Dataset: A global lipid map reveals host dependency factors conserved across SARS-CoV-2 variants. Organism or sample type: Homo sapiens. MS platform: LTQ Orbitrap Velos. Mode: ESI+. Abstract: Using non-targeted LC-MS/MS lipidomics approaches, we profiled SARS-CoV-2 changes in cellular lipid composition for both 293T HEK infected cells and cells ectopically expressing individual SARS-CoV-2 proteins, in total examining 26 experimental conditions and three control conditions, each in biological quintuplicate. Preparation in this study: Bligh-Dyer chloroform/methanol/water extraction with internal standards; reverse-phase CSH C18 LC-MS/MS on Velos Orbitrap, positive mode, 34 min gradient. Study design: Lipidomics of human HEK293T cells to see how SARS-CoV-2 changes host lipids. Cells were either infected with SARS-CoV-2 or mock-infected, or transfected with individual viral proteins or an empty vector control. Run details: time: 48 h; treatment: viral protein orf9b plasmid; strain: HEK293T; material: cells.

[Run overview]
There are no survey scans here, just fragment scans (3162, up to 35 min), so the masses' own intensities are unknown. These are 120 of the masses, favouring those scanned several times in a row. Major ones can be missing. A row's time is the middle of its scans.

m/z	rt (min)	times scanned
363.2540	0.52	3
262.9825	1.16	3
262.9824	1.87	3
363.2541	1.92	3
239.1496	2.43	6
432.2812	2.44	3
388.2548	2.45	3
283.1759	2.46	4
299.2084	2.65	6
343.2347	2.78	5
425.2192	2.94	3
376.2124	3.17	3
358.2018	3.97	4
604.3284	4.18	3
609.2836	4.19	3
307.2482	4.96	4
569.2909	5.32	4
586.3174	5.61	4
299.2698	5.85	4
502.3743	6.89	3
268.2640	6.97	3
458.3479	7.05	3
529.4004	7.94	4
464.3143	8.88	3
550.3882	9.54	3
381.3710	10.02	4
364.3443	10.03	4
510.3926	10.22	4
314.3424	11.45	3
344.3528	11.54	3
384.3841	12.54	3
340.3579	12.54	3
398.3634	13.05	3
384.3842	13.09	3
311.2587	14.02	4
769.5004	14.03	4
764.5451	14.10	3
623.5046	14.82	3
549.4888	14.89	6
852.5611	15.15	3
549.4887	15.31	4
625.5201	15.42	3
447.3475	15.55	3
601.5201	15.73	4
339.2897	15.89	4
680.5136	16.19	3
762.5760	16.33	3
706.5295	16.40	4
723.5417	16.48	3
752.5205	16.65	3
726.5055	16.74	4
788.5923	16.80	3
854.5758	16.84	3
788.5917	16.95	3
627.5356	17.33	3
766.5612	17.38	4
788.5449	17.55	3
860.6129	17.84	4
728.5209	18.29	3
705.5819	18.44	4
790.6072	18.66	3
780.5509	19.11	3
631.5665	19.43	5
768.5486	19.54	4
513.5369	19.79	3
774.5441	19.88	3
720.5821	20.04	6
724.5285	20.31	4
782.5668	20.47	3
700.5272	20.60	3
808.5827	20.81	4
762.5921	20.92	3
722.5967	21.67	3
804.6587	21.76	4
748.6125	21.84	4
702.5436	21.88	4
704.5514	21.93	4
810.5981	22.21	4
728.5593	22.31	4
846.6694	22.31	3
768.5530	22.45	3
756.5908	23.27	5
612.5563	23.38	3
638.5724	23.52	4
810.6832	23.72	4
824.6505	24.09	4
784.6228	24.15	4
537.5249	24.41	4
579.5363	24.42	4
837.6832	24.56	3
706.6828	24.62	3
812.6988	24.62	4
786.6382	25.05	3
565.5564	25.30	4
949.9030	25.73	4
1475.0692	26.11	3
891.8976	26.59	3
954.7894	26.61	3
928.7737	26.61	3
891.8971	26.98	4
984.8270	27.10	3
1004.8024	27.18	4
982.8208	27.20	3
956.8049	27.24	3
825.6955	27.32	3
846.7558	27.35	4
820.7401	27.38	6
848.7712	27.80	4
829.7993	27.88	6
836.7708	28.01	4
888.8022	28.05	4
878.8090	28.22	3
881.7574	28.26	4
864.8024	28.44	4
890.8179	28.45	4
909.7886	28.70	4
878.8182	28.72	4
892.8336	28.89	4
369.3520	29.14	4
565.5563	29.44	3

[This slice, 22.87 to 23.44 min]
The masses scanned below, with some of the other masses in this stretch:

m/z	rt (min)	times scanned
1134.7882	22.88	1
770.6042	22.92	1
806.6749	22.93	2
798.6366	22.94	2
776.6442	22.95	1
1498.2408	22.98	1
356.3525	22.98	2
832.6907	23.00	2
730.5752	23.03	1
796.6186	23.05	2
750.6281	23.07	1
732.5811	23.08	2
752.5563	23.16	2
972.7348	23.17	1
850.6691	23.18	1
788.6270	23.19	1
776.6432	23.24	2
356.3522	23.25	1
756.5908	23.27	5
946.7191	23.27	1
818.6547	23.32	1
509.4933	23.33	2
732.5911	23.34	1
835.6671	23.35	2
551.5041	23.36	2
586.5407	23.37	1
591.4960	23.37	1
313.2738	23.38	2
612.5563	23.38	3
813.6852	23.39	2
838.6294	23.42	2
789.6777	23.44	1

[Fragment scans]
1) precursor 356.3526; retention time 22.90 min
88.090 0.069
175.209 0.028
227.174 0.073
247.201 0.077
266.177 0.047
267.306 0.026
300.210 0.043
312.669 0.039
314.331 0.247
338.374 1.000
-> Composition C22H46NO2+; not identified further. Some main peaks are unassigned, so the spectrum may be mixed.

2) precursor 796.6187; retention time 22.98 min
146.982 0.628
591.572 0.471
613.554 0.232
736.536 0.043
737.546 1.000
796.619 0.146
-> Ion formula probably C44H88NNaO7P+.
Assigned peaks:
  146.982 = C2H5NaO4P+
  591.572 = C39H75O3+
  613.554 = C39H74NaO3+
  737.546 = C41H79NaO7P+
  796.619 = precursor

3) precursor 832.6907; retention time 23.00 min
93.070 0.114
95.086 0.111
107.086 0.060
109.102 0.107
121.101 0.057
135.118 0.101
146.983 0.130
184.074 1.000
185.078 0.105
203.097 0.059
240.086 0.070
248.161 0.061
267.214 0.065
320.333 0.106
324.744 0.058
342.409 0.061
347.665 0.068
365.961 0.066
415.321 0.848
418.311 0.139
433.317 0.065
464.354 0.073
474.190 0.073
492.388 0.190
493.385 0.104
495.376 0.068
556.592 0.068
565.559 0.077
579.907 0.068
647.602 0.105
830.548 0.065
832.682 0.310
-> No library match. Formula: undetermined. By mass alone: 109.102 C8H13+, 107.086 C8H11+, 95.086 C7H11+, 93.070 C7H9+.

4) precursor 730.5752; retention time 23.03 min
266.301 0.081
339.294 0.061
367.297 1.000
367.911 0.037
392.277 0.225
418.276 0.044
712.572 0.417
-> Ion formula probably C41H81NO7P+.
Assigned peaks:
  367.297 = C19H44O4P+

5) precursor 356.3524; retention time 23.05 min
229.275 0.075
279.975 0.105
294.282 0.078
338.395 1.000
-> Composition C22H46NO2+; not identified further. Some main peaks are unassigned, so the spectrum may be mixed.

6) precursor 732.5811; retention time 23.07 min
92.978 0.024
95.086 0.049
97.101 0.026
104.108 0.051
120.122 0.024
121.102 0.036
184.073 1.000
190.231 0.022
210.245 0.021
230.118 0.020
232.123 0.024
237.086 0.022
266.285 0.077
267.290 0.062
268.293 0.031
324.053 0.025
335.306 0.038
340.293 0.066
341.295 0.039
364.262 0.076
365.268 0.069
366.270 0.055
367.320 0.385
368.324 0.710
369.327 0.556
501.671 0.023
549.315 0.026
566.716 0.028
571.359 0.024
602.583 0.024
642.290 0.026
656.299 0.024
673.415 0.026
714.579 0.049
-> Ion formula probably C41H81NO7P+. The selected precursor is its M+2 isotope peak.

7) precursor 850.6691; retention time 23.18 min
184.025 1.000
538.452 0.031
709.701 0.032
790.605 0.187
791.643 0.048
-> Ion formula probably C50H93NO7P+. A better scan would help confirm this.

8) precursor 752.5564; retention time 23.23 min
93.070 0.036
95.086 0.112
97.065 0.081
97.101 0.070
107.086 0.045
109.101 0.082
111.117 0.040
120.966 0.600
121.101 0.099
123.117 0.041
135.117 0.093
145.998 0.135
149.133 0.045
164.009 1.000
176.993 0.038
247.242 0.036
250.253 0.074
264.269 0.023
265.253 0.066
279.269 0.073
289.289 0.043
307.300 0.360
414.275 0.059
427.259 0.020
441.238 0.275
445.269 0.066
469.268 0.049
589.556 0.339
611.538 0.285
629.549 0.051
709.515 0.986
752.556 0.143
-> Likely formula C41H80NO7P ([M+Na]+, ion C41H80NNaO7P+). A better scan would help confirm this.
Assigned peaks:
  95.086 = C7H11+
  97.065 = C6H9O+
  97.101 = C7H13+
  107.086 = C8H11+
  109.101 = C8H13+
  111.117 = C8H15+
  121.101 = C9H13+
  123.117 = C9H15+
  135.117 = C10H15+
  145.998 = C2H6NNaO3P+
  149.133 = C11H17+
  164.009 = C2H8NNaO4P+
  250.253 = C17H32N+
  265.253 = C18H33O+
  279.269 = C19H35O+
  289.289 = C21H37+
  307.300 = C21H39O+
  414.275 = C20H42NNaO4P+
  441.238 = C21H39NaO6P+
  445.269 = C21H43NaO6P+
  469.268 = C23H43NaO6P+
  589.556 = C39H73O3+
  611.538 = C39H72NaO3+
  629.549 = C39H74NaO4+
  709.515 = C39H75NaO7P+
  752.556 = precursor

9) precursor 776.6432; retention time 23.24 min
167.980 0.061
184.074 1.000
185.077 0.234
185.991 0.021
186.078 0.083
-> Tentatively the lipid PC O-36:1 (C44H88NO7P, [M+H]+). The selected precursor is its M+2 isotope peak.

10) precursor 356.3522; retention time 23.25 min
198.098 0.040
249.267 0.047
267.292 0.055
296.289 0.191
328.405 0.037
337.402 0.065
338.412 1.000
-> Ion formula probably C22H46NO2+. Some main peaks are unassigned, so the spectrum may be mixed.

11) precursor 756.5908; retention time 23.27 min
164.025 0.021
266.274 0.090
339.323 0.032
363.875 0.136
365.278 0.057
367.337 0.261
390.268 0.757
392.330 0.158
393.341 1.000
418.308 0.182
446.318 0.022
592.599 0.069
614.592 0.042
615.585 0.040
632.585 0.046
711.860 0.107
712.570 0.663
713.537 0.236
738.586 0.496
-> Ion formula probably C43H83NO7P+.

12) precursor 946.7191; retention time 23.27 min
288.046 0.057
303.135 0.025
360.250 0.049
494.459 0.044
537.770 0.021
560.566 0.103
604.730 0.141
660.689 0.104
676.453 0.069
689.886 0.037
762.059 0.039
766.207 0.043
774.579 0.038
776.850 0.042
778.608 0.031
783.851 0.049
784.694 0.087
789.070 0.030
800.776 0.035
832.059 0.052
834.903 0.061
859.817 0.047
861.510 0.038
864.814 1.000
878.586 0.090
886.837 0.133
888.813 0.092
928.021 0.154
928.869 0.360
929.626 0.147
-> Ion formula probably C52H100NO13+. A better scan would help confirm this. Some main peaks are unassigned, so the spectrum may be mixed.

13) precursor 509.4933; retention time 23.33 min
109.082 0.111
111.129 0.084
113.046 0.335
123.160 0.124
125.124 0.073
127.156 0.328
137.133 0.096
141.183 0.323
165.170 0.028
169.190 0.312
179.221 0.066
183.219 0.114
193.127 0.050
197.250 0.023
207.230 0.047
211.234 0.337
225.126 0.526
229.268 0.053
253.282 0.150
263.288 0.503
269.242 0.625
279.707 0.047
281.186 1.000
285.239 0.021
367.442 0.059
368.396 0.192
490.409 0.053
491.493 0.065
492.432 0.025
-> Ion formula probably C33H65O3+. A better scan would help confirm this. Some main peaks are unassigned, so the spectrum may be mixed.

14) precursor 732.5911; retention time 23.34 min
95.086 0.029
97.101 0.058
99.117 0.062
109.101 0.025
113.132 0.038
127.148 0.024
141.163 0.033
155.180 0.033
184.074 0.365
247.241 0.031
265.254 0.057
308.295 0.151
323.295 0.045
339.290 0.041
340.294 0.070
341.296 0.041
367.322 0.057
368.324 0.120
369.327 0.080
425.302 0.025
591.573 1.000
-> Composition C41H83NO7P+; not identified further. Likely class: Glycerophospholipids.
Assigned peaks:
  97.101 = C7H13+
  99.117 = C7H15+
  184.074 = C5H15NO4P+
  265.254 = C18H33O+
  308.295 = C20H38NO+
  323.295 = C21H39O2+
  339.290 = C21H39O3+
  367.322 = C23H43O3+
  591.573 = C39H75O3+

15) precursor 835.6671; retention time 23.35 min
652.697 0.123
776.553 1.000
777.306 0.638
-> Composition C47H93N2NaO6P+; not identified further. A better scan would help confirm this. Some main peaks are unassigned, so the spectrum may be mixed.

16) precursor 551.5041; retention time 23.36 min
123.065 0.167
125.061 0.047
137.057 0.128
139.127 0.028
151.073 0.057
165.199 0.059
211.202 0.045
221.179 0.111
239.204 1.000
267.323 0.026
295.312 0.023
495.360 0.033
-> Composition C35H67O4+; not identified further. A better scan would help confirm this. Some main peaks are unassigned, so the spectrum may be mixed.

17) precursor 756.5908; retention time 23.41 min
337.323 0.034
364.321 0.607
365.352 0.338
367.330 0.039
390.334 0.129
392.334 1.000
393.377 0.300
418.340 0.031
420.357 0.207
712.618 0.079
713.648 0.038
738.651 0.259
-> Ion formula probably C43H83NO7P+. A better scan would help confirm this.

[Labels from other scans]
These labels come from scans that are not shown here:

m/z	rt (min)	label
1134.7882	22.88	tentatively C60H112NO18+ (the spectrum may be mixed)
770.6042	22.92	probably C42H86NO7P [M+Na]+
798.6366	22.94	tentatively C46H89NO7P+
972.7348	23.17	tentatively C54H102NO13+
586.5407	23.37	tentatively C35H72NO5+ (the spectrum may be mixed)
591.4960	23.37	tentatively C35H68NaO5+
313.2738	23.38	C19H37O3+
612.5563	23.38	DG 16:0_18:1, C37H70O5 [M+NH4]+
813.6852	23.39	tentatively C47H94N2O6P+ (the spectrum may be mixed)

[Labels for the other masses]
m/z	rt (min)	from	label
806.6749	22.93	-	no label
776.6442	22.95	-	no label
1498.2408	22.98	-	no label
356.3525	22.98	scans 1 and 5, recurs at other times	probably C22H46NO2+ (the spectrum may be mixed) (perhaps background, or a peak's tail)
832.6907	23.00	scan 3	no label
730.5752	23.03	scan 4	tentatively C41H81NO7P+
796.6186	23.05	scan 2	tentatively C44H88NNaO7P+
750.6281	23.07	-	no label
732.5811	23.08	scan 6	perhaps an isotope peak of C41H81NO7P+
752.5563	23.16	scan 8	probably C41H80NO7P [M+Na]+
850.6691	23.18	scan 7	tentatively C50H93NO7P+
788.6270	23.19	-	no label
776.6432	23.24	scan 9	perhaps an isotope peak of C44H89NO7P+
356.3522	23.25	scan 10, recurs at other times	tentatively C22H46NO2+ (the spectrum may be mixed) (perhaps background, or a peak's tail)
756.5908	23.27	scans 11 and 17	tentatively C43H83NO7P+
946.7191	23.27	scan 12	tentatively C52H100NO13+ (the spectrum may be mixed)
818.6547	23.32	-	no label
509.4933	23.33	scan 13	tentatively C33H65O3+ (the spectrum may be mixed)
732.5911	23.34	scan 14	C41H83NO7P+
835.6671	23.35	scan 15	probably C47H93N2NaO6P+ (the spectrum may be mixed)
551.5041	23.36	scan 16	probably C35H67O4+ (the spectrum may be mixed)
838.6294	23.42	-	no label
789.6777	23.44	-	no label